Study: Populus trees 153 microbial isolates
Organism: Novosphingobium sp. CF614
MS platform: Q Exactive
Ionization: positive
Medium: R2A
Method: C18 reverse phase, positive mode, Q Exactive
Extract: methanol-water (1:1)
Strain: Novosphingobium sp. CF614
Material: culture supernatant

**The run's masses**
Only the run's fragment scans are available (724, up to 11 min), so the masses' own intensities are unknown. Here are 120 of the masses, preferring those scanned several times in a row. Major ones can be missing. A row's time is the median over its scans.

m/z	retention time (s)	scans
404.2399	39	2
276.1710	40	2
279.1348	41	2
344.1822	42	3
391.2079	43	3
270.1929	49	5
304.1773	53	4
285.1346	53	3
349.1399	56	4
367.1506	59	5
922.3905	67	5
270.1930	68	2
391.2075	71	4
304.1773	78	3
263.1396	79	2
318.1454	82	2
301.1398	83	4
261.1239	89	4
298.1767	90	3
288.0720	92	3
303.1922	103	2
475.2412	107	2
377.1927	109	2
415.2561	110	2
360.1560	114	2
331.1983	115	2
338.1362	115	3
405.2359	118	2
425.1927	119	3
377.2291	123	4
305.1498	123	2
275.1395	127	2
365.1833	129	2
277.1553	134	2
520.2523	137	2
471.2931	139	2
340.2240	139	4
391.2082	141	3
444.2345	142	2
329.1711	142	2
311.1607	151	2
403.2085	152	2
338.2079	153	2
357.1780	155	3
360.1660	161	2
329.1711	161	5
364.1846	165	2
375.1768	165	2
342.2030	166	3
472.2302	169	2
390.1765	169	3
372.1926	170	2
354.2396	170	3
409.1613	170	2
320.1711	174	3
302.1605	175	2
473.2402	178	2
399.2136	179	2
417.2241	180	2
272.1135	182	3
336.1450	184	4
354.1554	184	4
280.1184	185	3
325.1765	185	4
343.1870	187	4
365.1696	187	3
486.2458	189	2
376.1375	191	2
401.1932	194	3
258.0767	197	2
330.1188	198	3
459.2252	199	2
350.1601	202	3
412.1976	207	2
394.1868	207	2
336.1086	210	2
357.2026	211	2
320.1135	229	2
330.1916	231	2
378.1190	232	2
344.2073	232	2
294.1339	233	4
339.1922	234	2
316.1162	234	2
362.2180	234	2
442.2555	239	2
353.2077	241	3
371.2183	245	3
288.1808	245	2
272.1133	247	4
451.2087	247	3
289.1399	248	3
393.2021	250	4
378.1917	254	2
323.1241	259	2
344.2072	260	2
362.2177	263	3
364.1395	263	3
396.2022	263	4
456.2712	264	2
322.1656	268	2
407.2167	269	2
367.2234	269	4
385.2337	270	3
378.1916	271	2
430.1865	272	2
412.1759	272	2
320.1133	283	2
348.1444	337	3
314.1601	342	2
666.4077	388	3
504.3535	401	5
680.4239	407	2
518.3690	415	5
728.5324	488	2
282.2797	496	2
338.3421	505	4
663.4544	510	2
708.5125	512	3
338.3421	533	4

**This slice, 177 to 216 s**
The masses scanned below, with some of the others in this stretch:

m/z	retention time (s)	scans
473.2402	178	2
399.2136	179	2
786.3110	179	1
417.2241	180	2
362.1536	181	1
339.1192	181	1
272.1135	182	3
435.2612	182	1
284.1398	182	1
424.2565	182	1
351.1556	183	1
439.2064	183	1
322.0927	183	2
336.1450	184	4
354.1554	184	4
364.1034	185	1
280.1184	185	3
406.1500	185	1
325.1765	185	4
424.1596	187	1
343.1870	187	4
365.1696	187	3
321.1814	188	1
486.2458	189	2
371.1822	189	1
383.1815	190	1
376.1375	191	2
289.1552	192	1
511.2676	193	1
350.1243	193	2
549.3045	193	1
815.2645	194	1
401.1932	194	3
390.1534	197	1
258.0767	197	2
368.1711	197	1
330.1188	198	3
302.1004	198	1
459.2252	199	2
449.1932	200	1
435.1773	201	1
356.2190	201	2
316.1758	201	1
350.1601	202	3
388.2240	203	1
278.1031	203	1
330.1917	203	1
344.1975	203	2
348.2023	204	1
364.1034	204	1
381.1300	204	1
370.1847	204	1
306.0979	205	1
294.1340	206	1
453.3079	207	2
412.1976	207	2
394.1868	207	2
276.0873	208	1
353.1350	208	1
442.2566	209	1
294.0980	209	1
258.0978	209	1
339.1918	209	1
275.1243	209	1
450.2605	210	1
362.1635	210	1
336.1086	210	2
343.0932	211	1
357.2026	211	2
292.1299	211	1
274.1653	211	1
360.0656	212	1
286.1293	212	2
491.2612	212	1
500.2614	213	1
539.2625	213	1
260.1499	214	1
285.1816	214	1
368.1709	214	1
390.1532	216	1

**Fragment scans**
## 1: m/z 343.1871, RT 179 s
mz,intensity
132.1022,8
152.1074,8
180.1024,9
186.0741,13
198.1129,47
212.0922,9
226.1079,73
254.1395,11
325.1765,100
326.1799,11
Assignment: Tentative composition C16H27N2O6+. Estimated probability 0.81.
Assigned peaks:
- 132.1022 = C6H14NO2+
- 152.1074 = C9H14NO+
- 180.1024 = C10H14NO2+
- 198.1129 = C10H16NO3+
- 212.0922 = C10H14NO4+
- 226.1079 = C11H16NO4+
- 254.1395 = C13H20NO4+ (C3H7NO2 lost)
- 325.1765 = C16H25N2O5+ (H2O lost)

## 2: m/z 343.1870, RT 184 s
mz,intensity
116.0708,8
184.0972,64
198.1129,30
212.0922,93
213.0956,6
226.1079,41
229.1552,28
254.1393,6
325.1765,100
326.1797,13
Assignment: Likely formula C16H26N2O6 ([M+H]+, ion C16H27N2O6+). Estimated probability 0.96.
Assigned peaks:
- 116.0708 = C5H10NO2+
- 184.0972 = C9H14NO3+
- 198.1129 = C10H16NO3+
- 212.0922 = C10H14NO4+
- 226.1079 = C11H16NO4+
- 229.1552 = C11H21N2O3+
- 254.1393 = C13H20NO4+ (C3H7NO2 lost)
- 325.1765 = C16H25N2O5+ (H2O lost)
Possible structures for C16H26N2O6 [M+H]+ (probability):
- CCC(C)C(NC(=O)C1CCCN1C(=O)CCCC(=O)O)C(=O)O (in silico): 0.07
- CC(C)CC(NC(=O)C1CCCN1C(=O)CCCC(=O)O)C(=O)O (in silico): 0.05
- something else: 0.88

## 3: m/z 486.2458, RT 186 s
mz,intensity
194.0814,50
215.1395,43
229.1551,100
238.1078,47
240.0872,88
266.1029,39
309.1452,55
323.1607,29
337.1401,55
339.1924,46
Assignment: Ranked ion formulas (unconfirmed): C22H36N3O9+, score 0.33.

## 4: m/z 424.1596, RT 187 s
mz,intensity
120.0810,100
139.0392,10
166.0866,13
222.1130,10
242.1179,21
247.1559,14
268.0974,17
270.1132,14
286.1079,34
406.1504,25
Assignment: Likely formula C20H25NO9 ([M+H]+, ion C20H26NO9+). Estimated probability 0.90. Likely class: Carboxylic acids and derivatives.
Assigned peaks:
- 120.0810 = C8H10N+
- 139.0392 = C7H7O3+
- 166.0866 = C9H12NO2+
- 222.1130 = C12H16NO3+
- 242.1179 = C15H16NO2+
- 270.1132 = C16H16NO3+
- 286.1079 = C16H16NO4+
- 406.1504 = C20H24NO8+ (H2O lost)

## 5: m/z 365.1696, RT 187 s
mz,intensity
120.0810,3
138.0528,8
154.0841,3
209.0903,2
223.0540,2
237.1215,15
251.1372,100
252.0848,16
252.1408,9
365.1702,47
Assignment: Comes out with scan 2, and together they fit one molecule, C16H26N2O6, as [M+H]+ there and [M+Na]+ here. The ion is then C16H26N2NaO6+.
Assigned peaks:
- 138.0528 = C5H9NNaO2+
- 237.1215 = C10H18N2NaO3+
- 251.1372 = C11H20N2NaO3+
- 252.0848 = C10H15NNaO5+
- 365.1702 = precursor

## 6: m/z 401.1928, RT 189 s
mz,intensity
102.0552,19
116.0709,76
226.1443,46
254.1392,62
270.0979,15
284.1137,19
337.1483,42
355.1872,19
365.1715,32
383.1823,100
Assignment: Likely formula C18H28N2O8 ([M+H]+, ion C18H29N2O8+). Estimated probability 0.95. Likely class: Carboxylic acids and derivatives.
Assigned peaks:
- 102.0552 = C4H8NO2+
- 116.0709 = C5H10NO2+
- 226.1443 = C12H20NO3+
- 254.1392 = C13H20NO4+
- 270.0979 = C12H16NO6+
- 284.1137 = C13H18NO6+
- 355.1872 = C17H27N2O6+ (CH2O2 lost)
- 365.1715 = C18H25N2O6+ (2 H2O lost)
- 383.1823 = C18H27N2O7+ (H2O lost)

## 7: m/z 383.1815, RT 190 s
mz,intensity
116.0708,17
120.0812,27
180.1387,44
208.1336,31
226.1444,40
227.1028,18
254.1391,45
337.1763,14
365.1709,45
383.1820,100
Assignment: Comes out with scan 6, and the two masses fit one molecule, C18H28N2O8, as [M+H]+ there and [M+H-H2O]+ here. That would make the ion C18H27N2O7+.
Assigned peaks:
- 116.0708 = C5H10NO2+
- 120.0812 = C8H10N+
- 180.1387 = C11H18NO+
- 208.1336 = C12H18NO2+
- 226.1444 = C12H20NO3+
- 227.1028 = C10H15N2O4+
- 254.1391 = C13H20NO4+
- 337.1763 = C17H25N2O5+ (CH2O2 lost)
- 365.1709 = C18H25N2O6+ (H2O lost)
- 383.1820 = precursor

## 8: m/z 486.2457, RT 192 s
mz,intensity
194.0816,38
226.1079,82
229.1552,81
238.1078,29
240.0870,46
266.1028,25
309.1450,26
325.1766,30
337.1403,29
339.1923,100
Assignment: Ranked ion formulas (unconfirmed): C22H36N3O9+, score 0.40.

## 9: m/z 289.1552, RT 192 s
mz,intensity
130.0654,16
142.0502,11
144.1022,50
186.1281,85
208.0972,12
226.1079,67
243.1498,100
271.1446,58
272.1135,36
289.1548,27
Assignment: Likely formula C16H20N2O3 ([M+H]+, ion C16H21N2O3+). Estimated probability 0.98. Likely class: Carboxylic acids and derivatives.
Assigned peaks:
- 130.0654 = C9H8N+
- 142.0502 = C6H8NO3+
- 144.1022 = C7H14NO2+
- 186.1281 = C13H16N+
- 208.0972 = C11H14NO3+ (C5H7N lost)
- 243.1498 = C15H19N2O+ (CH2O2 lost)
- 271.1446 = C16H19N2O2+ (H2O lost)
- 289.1548 = precursor

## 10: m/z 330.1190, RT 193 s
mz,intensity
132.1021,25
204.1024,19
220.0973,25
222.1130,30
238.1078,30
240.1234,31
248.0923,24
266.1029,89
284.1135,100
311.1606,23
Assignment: Likely formula C14H19NO8 ([M+H]+, ion C14H20NO8+). Estimated probability 0.97.
Assigned peaks:
- 132.1021 = C6H14NO2+
- 204.1024 = C12H14NO2+
- 220.0973 = C12H14NO3+
- 222.1130 = C12H16NO3+
- 238.1078 = C12H16NO4+ (C2H4O4 lost)
- 240.1234 = C12H18NO4+ (C2H2O4 lost)
- 248.0923 = C13H14NO4+
- 266.1029 = C13H16NO5+ (CH2O2 + H2O lost)
- 284.1135 = C13H18NO6+ (CH2O2 lost)

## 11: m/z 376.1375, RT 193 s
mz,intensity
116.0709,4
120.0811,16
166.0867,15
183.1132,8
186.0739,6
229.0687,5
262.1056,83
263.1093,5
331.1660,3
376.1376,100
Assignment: Likely formula C17H23NO7 ([M+Na]+, ion C17H23NNaO7+). Estimated probability 0.84. Likely class: Carboxylic acids and derivatives.
Assigned peaks:
- 116.0709 = C5H10NO2+
- 120.0811 = C8H10N+
- 166.0867 = C9H12NO2+
- 186.0739 = C6H13NNaO4+
- 229.0687 = C8H14NaO6+
- 262.1056 = C12H17NNaO4+
- 376.1376 = precursor

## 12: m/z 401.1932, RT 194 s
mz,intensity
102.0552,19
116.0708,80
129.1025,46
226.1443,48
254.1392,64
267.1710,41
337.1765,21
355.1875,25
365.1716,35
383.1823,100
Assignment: Likely formula C18H28N2O8 ([M+H]+, ion C18H29N2O8+). Estimated probability 0.94. Likely class: Carboxylic acids and derivatives.
Assigned peaks:
- 102.0552 = C4H8NO2+
- 116.0708 = C5H10NO2+
- 129.1025 = C6H13N2O+
- 226.1443 = C12H20NO3+
- 254.1392 = C13H20NO4+
- 267.1710 = C14H23N2O3+
- 337.1765 = C17H25N2O5+ (CH2O2 + H2O lost)
- 355.1875 = C17H27N2O6+ (CH2O2 lost)
- 365.1716 = C18H25N2O6+ (2 H2O lost)
- 383.1823 = C18H27N2O7+ (H2O lost)

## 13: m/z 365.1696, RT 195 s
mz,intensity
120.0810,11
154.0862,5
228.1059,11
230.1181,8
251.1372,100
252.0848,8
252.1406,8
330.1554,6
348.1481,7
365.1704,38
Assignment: Appears at about the same time as scan 2, and together they fit one molecule, C16H26N2O6, as [M+H]+ there and [M+Na]+ here. That would make the ion C16H26N2NaO6+.
Assigned peaks:
- 120.0810 = C8H10N+
- 154.0862 = C8H12NO2+
- 230.1181 = C14H16NO2+
- 251.1372 = C11H20N2NaO3+
- 252.0848 = C10H15NNaO5+
- 365.1704 = precursor

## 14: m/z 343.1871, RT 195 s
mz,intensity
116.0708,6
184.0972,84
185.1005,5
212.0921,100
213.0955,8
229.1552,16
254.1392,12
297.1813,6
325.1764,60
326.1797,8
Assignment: Likely formula C16H26N2O6 ([M+H]+, ion C16H27N2O6+). Estimated probability 0.99.
Assigned peaks:
- 116.0708 = C5H10NO2+
- 184.0972 = C9H14NO3+
- 212.0921 = C10H14NO4+
- 229.1552 = C11H21N2O3+
- 254.1392 = C13H20NO4+ (C3H7NO2 lost)
- 297.1813 = C15H25N2O4+ (CH2O2 lost)
- 325.1764 = C16H25N2O5+ (H2O lost)
Possible structures for C16H26N2O6 [M+H]+ (probability):
- CCC(C)C(NC(=O)C1CCCN1C(=O)CCCC(=O)O)C(=O)O (in silico): 0.07
- CC(C)CC(NC(=O)C1CCCN1C(=O)CCCC(=O)O)C(=O)O (in silico): 0.05
- something else: 0.88

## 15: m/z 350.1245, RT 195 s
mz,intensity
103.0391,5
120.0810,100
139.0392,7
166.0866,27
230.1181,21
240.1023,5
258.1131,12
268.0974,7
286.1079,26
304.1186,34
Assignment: Likely formula C17H19NO7 ([M+H]+, ion C17H20NO7+). Estimated probability 0.95.
Assigned peaks:
- 103.0391 = C4H7O3+
- 120.0810 = C8H10N+
- 139.0392 = C7H7O3+
- 166.0866 = C9H12NO2+
- 230.1181 = C14H16NO2+
- 240.1023 = C15H14NO2+
- 258.1131 = C15H16NO3+ (C2H4O4 lost)
- 268.0974 = C16H14NO3+
- 286.1079 = C16H16NO4+ (CH2O2 + H2O lost)
- 304.1186 = C16H18NO5+ (CH2O2 lost)

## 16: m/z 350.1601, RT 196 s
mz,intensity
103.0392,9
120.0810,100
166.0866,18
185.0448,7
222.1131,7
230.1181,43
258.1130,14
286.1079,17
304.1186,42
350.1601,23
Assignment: Composition C18H24NO6+; not identified further. Estimated probability 1.00. Likely class: Carboxylic acids and derivatives.
Assigned peaks:
- 103.0392 = C4H7O3+
- 120.0810 = C8H10N+
- 166.0866 = C9H12NO2+
- 185.0448 = C8H9O5+
- 222.1131 = C12H16NO3+
- 230.1181 = C14H16NO2+
- 258.1130 = C15H16NO3+ (C3H8O3 lost)
- 286.1079 = C16H16NO4+
- 304.1186 = C16H18NO5+ (C2H6O lost)
- 350.1601 = precursor

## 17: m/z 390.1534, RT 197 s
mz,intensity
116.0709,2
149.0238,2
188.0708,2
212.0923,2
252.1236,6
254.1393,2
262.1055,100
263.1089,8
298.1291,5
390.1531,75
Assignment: Likely formula C18H25NO7 ([M+Na]+, ion C18H25NNaO7+). Estimated probability 0.88. Likely class: Carboxylic acids and derivatives. Another ion of the same compound would help confirm this.
Assigned peaks:
- 252.1236 = C13H18NO4+
- 262.1055 = C12H17NNaO4+
- 298.1291 = C14H20NO6+ (C4H5NaO lost)
- 390.1531 = precursor

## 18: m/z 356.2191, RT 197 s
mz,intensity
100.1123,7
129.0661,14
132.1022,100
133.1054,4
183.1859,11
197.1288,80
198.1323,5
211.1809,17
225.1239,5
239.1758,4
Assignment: Likely formula C17H29N3O5 ([M+H]+, ion C17H30N3O5+). Estimated probability 0.91.
Assigned peaks:
- 100.1123 = C6H14N+
- 129.0661 = C5H9N2O2+
- 132.1022 = C6H14NO2+
- 183.1859 = C11H23N2+
- 197.1288 = C10H17N2O2+
- 211.1809 = C12H23N2O+
- 225.1239 = C11H17N2O3+
- 239.1758 = C13H23N2O2+

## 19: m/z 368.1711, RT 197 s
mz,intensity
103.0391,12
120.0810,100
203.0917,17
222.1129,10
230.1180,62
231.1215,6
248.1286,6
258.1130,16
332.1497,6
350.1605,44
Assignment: Appears at about the same time as scan 17, and the two masses fit one molecule, C18H25NO7, as [M+Na]+ there and [M+H]+ here. So this ion is probably C18H26NO7+.
Assigned peaks:
- 103.0391 = C4H7O3+
- 120.0810 = C8H10N+
- 203.0917 = C9H15O5+
- 222.1129 = C12H16NO3+
- 230.1180 = C14H16NO2+
- 248.1286 = C14H18NO3+
- 258.1130 = C15H16NO3+
- 332.1497 = C18H22NO5+ (2 H2O lost)
- 350.1605 = C18H24NO6+ (H2O lost)

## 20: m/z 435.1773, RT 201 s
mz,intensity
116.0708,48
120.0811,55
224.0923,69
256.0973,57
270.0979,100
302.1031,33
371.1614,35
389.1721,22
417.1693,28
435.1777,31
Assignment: Likely formula C21H26N2O8 ([M+H]+, ion C21H27N2O8+). Estimated probability 0.89.
Assigned peaks:
- 116.0708 = C5H10NO2+
- 120.0811 = C8H10N+
- 224.0923 = C11H14NO4+
- 256.0973 = C15H14NO3+
- 270.0979 = C12H16NO6+
- 302.1031 = C16H16NO5+
- 371.1614 = C20H23N2O5+ (CH2O2 + H2O lost)
- 389.1721 = C20H25N2O6+ (CH2O2 lost)
- 435.1777 = precursor

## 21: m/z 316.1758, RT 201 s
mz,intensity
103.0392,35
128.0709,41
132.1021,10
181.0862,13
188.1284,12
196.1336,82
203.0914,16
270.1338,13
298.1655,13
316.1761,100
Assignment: Composition C15H26NO6+; not identified further. Estimated probability 0.99.
Assigned peaks:
- 103.0392 = C4H7O3+
- 128.0709 = C6H10NO2+
- 132.1021 = C6H14NO2+
- 181.0862 = C10H13O3+
- 188.1284 = C9H18NO3+
- 196.1336 = C11H18NO2+
- 203.0914 = C9H15O5+
- 270.1338 = C13H20NO5+ (C2H6O lost)
- 298.1655 = C15H24NO5+ (H2O lost)
- 316.1761 = precursor

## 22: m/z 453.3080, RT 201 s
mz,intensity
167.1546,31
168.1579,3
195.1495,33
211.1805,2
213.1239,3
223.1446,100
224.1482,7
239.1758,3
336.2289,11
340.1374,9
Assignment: Likely formula C23H40N4O5 ([M+H]+, ion C23H41N4O5+). Estimated probability 0.73.
Assigned peaks:
- 167.1546 = C10H19N2+
- 195.1495 = C11H19N2O+
- 223.1446 = C12H19N2O2+
- 336.2289 = C18H30N3O3+

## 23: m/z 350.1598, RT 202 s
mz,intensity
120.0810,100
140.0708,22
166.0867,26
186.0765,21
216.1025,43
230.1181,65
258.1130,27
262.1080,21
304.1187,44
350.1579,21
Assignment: Likely formula C18H23NO6 ([M+H]+, ion C18H24NO6+). Estimated probability 0.88. Likely class: Carboxylic acids and derivatives.
Assigned peaks:
- 120.0810 = C8H10N+
- 140.0708 = C7H10NO2+
- 166.0867 = C9H12NO2+
- 186.0765 = C8H12NO4+
- 216.1025 = C13H14NO2+
- 230.1181 = C14H16NO2+
- 258.1130 = C15H16NO3+ (C3H8O3 lost)
- 262.1080 = C14H16NO4+ (C4H8O2 lost)
- 304.1187 = C16H18NO5+ (C2H6O lost)
- 350.1579 = precursor

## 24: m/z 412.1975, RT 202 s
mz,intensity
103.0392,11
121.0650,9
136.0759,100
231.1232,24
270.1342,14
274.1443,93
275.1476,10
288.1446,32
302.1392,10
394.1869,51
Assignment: Composition C20H30NO8+; not identified further. Estimated probability 1.00. Likely class: Carboxylic acids and derivatives.
Assigned peaks:
- 103.0392 = C4H7O3+
- 121.0650 = C8H9O+
- 136.0759 = C8H10NO+
- 231.1232 = C11H19O5+
- 270.1342 = C13H20NO5+
- 274.1443 = C16H20NO3+
- 288.1446 = C13H22NO6+
- 302.1392 = C17H20NO4+
- 394.1869 = C20H28NO7+ (H2O lost)

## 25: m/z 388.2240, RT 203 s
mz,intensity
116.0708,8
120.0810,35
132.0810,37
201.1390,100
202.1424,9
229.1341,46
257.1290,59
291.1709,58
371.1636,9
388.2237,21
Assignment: Likely formula C21H29N3O4 ([M+H]+, ion C21H30N3O4+). Estimated probability 0.86. Likely class: Carboxylic acids and derivatives.
Assigned peaks:
- 116.0708 = C5H10NO2+
- 120.0810 = C8H10N+
- 132.0810 = C9H10N+
- 201.1390 = C13H17N2+
- 229.1341 = C14H17N2O+
- 257.1290 = C15H17N2O2+
- 291.1709 = C16H23N2O3+ (C5H7NO lost)
- 388.2237 = precursor

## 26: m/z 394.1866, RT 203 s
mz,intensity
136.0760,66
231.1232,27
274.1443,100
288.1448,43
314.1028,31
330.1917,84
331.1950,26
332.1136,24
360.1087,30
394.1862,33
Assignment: Tentative composition C20H28NO7+. Estimated probability 0.72.
Assigned peaks:
- 136.0760 = C8H10NO+
- 231.1232 = C11H19O5+
- 274.1443 = C16H20NO3+
- 288.1448 = C13H22NO6+
- 314.1028 = C17H16NO5+
- 332.1136 = C17H18NO6+
- 394.1862 = precursor

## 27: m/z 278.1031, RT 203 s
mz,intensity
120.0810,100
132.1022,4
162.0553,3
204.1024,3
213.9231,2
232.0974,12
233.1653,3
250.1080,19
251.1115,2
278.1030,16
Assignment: Composition C14H16NO5+; not identified further. Estimated probability 0.99.
Assigned peaks:
- 120.0810 = C8H10N+
- 232.0974 = C13H14NO3+ (CH2O2 lost)
- 250.1080 = C13H16NO4+ (CO lost)
- 278.1030 = precursor

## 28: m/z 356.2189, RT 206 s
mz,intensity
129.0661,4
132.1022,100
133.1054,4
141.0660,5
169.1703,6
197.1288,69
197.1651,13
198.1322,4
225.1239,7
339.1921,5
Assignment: Likely formula C17H29N3O5 ([M+H]+, ion C17H30N3O5+). Estimated probability 0.88.
Assigned peaks:
- 132.1022 = C6H14NO2+
- 141.0660 = C6H9N2O2+
- 169.1703 = C10H21N2+
- 197.1288 = C10H17N2O2+
- 197.1651 = C11H21N2O+
- 225.1239 = C11H17N2O3+
- 339.1921 = C17H27N2O5+ (NH3 lost)

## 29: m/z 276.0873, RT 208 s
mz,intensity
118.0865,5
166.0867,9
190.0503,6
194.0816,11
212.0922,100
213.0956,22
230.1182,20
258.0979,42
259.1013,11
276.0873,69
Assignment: Tentative composition C14H14NO5+. Another ion of the same compound would help confirm this.

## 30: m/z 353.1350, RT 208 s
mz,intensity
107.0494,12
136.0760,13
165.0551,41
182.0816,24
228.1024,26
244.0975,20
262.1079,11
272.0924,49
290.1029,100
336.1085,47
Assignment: Likely formula C16H17NO7 ([M+NH4]+, ion C16H21N2O7+). Estimated probability 0.87.
Assigned peaks:
- 107.0494 = C7H7O+
- 136.0760 = C8H10NO+
- 165.0551 = C9H9O3+
- 182.0816 = C9H12NO3+
- 228.1024 = C14H14NO2+
- 244.0975 = C14H14NO3+
- 262.1079 = C14H16NO4+ (C2H5NO3 lost)
- 272.0924 = C15H14NO4+
- 290.1029 = C15H16NO5+ (CH5NO2 lost)
- 336.1085 = C16H18NO7+ (NH3 lost)

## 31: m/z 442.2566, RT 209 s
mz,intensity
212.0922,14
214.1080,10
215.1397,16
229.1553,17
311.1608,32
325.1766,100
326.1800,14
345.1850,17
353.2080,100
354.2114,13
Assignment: Tentative composition C21H36N3O7+. Estimated probability 0.53.
Assigned peaks:
- 212.0922 = C10H14NO4+
- 214.1080 = C10H16NO4+
- 215.1397 = C10H19N2O3+
- 229.1553 = C11H21N2O3+
- 311.1608 = C15H23N2O5+
- 325.1766 = C16H25N2O5+
- 353.2080 = C18H29N2O5+ (C3H7NO2 lost)

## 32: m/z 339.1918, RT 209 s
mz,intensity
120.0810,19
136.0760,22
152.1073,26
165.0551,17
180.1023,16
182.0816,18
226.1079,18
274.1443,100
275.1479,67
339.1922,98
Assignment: Small ions: 152.1073 C9H14NO+, 136.0760 C8H10NO+, 120.0810 C8H10N+. Often a marker: 136.0760 (tyrosine immonium), 120.0810 (phenylalanine immonium); isomers are possible.

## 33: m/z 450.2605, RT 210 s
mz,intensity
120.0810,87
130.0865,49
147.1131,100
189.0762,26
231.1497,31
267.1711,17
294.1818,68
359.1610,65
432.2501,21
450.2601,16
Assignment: Tentative composition C23H36N3O6+. Estimated probability 0.58.
Assigned peaks:
- 120.0810 = C8H10N+
- 130.0865 = C6H12NO2+
- 147.1131 = C6H15N2O2+
- 189.0762 = C8H13O5+
- 231.1497 = C14H19N2O+
- 267.1711 = C14H23N2O3+
- 294.1818 = C15H24N3O3+
- 432.2501 = C23H34N3O5+ (H2O lost)
- 450.2601 = precursor

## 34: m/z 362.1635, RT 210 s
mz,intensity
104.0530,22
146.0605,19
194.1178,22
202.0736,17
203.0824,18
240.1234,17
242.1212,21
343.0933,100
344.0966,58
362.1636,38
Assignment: Unknown.

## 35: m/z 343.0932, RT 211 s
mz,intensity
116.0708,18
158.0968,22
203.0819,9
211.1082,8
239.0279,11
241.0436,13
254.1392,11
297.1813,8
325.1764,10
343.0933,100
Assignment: Likely calcium adduct ion: CaC11H19N4O6+. Estimated probability 0.52.

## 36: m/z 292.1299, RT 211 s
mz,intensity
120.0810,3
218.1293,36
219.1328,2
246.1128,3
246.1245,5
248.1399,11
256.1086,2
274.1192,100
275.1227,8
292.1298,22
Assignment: Tentative composition C14H18N3O4+. Possibly formed in the source. Estimated probability 0.51.
Assigned peaks:
- 218.1293 = C12H16N3O+ (C2H2O3 lost)
- 246.1245 = C13H16N3O2+ (CH2O2 lost)
- 248.1399 = C13H18N3O2+ (CO2 lost)
- 274.1192 = C14H16N3O3+ (H2O lost)
- 292.1298 = precursor

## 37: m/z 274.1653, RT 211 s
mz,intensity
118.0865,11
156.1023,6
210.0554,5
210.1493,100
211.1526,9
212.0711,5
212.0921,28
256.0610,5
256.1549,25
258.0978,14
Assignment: Tentative composition C13H24NO5+. Estimated probability 0.81.
Assigned peaks:
- 118.0865 = C5H12NO2+
- 156.1023 = C8H14NO2+
- 210.1493 = C12H20NO2+ (CH2O2 + H2O lost)
- 212.0921 = C10H14NO4+
- 256.1549 = C13H22NO4+ (H2O lost)
Possible structures for C13H23NO5 [M+H]+ (probability):
- 4-hydroxy-2-(2-oxooctanoylamino)pentanoic acid, CCCCCCC(=O)C(=O)NC(CC(C)O)C(=O)O: 0.07
- 4-hydroxy-3-methyl-2-(2-oxooctanoylamino)butanoic acid, CCCCCCC(=O)C(=O)NC(C(=O)O)C(C)CO: 0.05
- something else: 0.88

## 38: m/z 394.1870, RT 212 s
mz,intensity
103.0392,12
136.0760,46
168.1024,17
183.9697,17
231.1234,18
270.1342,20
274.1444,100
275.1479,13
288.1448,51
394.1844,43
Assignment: Likely formula C20H27NO7 ([M+H]+, ion C20H28NO7+). Estimated probability 0.81.
Assigned peaks:
- 103.0392 = C4H7O3+
- 136.0760 = C8H10NO+
- 168.1024 = C9H14NO2+
- 231.1234 = C11H19O5+
- 270.1342 = C13H20NO5+
- 274.1444 = C16H20NO3+
- 288.1448 = C13H22NO6+
- 394.1844 = precursor

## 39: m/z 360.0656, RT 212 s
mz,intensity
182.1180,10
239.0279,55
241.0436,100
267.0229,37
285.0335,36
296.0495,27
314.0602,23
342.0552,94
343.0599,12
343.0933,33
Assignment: Likely Indolokine A8, O=C(O)CNC(=O)C1=NC(C(=O)O)=C(c2c[nH]c3ccccc23)SC1 (C16H13N3O5S, [M+H]+). Estimated probability 0.72. Likely class: Carboxylic acids and derivatives.
Assigned peaks:
- 239.0279 = C13H7N2OS+
- 241.0436 = C13H9N2OS+
- 285.0335 = C14H9N2O3S+ (C2H5NO2 lost)
- 296.0495 = C15H10N3O2S+ (CH2O2 + H2O lost)
- 314.0602 = C15H12N3O3S+ (CH2O2 lost)
- 342.0552 = C16H12N3O4S+ (H2O lost)
Possible structures for C16H13N3O5S [M+H]+ (probability):
- Indolokine A8, O=C(O)CNC(=O)C1=NC(C(=O)O)=C(c2c[nH]c3ccccc23)SC1: 0.72
- something else: 0.28

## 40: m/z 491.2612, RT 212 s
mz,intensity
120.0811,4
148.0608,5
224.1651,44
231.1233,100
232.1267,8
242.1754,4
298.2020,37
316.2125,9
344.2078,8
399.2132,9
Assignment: Small ions: 148.0608 C5H10NO4+. Ranked ion formulas (unconfirmed): C22H39N2O10+, score 0.14.

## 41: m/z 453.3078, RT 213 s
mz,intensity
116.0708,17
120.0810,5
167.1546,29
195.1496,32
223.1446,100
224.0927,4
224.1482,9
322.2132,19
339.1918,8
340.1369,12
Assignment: Tentative composition C23H41N4O5+. Estimated probability 0.55.
Assigned peaks:
- 116.0708 = C5H10NO2+
- 120.0810 = C8H10N+
- 167.1546 = C10H19N2+
- 195.1496 = C11H19N2O+
- 223.1446 = C12H19N2O2+
- 322.2132 = C17H28N3O3+
- 339.1918 = C17H27N2O5+

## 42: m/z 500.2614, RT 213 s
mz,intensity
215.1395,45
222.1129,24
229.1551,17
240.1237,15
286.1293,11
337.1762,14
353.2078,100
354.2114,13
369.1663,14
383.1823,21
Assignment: Ranked ion formulas (unconfirmed): C23H38N3O9+, score 0.35; C24H42N3O4S2+, score 0.18.

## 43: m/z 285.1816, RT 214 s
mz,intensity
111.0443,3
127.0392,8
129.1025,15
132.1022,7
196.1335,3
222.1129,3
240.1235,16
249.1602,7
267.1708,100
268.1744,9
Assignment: Tentative composition C14H25N2O4+. Estimated probability 0.63.
Assigned peaks:
- 127.0392 = C6H7O3+
- 129.1025 = C6H13N2O+
- 132.1022 = C6H14NO2+
- 240.1235 = C12H18NO4+ (C2H7N lost)
- 249.1602 = C14H21N2O2+ (2 H2O lost)
- 267.1708 = C14H23N2O3+ (H2O lost)

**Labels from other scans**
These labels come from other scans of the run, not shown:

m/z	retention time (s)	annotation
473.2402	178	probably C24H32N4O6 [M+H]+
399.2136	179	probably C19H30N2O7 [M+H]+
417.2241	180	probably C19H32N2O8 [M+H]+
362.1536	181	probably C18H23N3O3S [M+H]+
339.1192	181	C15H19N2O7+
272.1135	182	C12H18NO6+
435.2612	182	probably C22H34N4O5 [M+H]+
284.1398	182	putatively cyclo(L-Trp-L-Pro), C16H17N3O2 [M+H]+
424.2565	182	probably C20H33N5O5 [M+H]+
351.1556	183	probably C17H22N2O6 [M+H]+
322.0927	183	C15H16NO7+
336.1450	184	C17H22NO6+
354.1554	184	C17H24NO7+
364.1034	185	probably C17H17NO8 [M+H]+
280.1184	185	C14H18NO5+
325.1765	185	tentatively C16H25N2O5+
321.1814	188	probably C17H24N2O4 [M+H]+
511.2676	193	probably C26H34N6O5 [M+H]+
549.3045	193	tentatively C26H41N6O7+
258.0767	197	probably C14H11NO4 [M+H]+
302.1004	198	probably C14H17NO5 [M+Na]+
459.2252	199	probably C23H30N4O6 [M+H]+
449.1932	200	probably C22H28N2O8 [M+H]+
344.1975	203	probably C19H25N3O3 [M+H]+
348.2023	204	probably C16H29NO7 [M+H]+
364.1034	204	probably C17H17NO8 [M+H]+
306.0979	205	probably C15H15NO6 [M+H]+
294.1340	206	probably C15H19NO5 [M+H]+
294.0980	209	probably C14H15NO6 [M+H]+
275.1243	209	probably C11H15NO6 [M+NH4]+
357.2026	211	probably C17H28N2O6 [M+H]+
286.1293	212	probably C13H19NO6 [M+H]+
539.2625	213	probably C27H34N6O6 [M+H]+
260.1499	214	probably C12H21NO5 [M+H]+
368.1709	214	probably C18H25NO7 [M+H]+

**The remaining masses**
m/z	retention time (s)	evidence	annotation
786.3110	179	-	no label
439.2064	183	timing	probably [M+Na]+ of the molecule that gives 417.2241 (C19H32N2O8)
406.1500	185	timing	probably [M+H-H2O]+ of the molecule that gives 424.1596 (C20H25NO9)
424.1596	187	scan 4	probably C20H25NO9 [M+H]+
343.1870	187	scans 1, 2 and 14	probably C16H26N2O6 [M+H]+
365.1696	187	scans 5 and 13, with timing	probably [M+Na]+ of the molecule that gives 343.1870 (C16H26N2O6)
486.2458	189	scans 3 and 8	no label
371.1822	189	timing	probably [M+NH4]+ of the molecule that gives 376.1375 (C17H23NO7)
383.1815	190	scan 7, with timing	probably [M+H-H2O]+ of the molecule that gives 401.1932 (C18H28N2O8)
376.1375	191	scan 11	probably C17H23NO7 [M+Na]+
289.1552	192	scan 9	probably C16H20N2O3 [M+H]+
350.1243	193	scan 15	probably C17H19NO7 [M+H]+
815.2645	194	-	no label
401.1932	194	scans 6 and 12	probably C18H28N2O8 [M+H]+
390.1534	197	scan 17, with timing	probably [M+Na]+ of the molecule that gives 368.1711 (C18H25NO7)
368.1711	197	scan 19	probably C18H25NO7 [M+H]+
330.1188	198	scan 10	probably C14H19NO8 [M+H]+
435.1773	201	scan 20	probably C21H26N2O8 [M+H]+
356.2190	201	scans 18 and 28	probably C17H29N3O5 [M+H]+
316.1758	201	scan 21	C15H26NO6+
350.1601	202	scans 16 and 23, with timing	probably [M+H-H2O]+ of the molecule that gives 368.1711 (C18H25NO7)
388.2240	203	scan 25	probably C21H29N3O4 [M+H]+
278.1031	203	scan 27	C14H16NO5+
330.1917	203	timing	probably [M+H-H2O]+ of the molecule that gives 348.2023 (C16H29NO7)
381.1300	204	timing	probably [M+NH4]+ of the molecule that gives 364.1034 (C17H17NO8)
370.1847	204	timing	probably [M+Na]+ of the molecule that gives 348.2023 (C16H29NO7)
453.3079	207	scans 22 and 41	probably C23H40N4O5 [M+H]+
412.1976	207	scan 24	C20H30NO8+
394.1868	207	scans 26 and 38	probably C20H27NO7 [M+H]+
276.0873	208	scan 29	tentatively C14H14NO5+
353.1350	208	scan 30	probably C16H17NO7 [M+NH4]+
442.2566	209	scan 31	tentatively C21H36N3O7+
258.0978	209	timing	probably [M+H]+ of the molecule that gives 275.1243 (C11H15NO6)
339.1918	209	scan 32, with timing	probably [M+H-H2O]+ of the molecule that gives 357.2026 (C17H28N2O6)
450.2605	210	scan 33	tentatively C23H36N3O6+
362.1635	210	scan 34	no label
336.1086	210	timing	probably [M+H]+ of the molecule that gives 353.1350 (C16H17NO7)
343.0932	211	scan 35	probably a calcium adduct ion
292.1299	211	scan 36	tentatively C14H18N3O4+
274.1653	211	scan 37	tentatively C13H24NO5+
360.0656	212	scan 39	likely Indolokine A8, C16H13N3O5S [M+H]+
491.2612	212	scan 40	no label
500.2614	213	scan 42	no label
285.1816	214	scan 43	tentatively C14H25N2O4+
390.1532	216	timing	probably [M+Na]+ of the molecule that gives 368.1709 (C18H25NO7)

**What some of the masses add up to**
- At 180 s, 2 masses probably come from one molecule, C19H32N2O8: 417.2241 [M+H]+ and 439.2064 [M+Na]+.
- At 187 s, 2 masses probably come from one molecule, C20H25NO9: 424.1596 [M+H]+ and 406.1500 [M+H-H2O]+.
- At 187 s, 2 masses probably come from one molecule, C16H26N2O6: 343.1870 [M+H]+ and 365.1696 [M+Na]+.
- At 191 s, 2 masses probably come from one molecule, C17H23NO7: 376.1375 [M+Na]+ and 371.1822 [M+NH4]+.
- At 194 s, 2 masses probably come from one molecule, C18H28N2O8: 401.1932 [M+H]+ and 383.1815 [M+H-H2O]+.
- At 197 s, 3 masses probably come from one molecule, C18H25NO7: 368.1711 [M+H]+, 390.1534 [M+Na]+ and 350.1601 [M+H-H2O]+.
- At 204 s, 3 masses probably come from one molecule, C16H29NO7: 348.2023 [M+H]+, 370.1847 [M+Na]+ and 330.1917 [M+H-H2O]+.
- At 204 s, 2 masses probably come from one molecule, C17H17NO8: 364.1034 [M+H]+ and 381.1300 [M+NH4]+.
- At 208 s, 2 masses probably come from one molecule, C16H17NO7: 353.1350 [M+NH4]+ and 336.1086 [M+H]+.
- At 209 s, 2 masses probably come from one molecule, C11H15NO6: 275.1243 [M+NH4]+ and 258.0978 [M+H]+.
- At 211 s, 2 masses probably come from one molecule, C17H28N2O6: 357.2026 [M+H]+ and 339.1918 [M+H-H2O]+.
- At 214 s, 2 masses probably come from one molecule, C18H25NO7: 368.1709 [M+H]+ and 390.1532 [M+Na]+.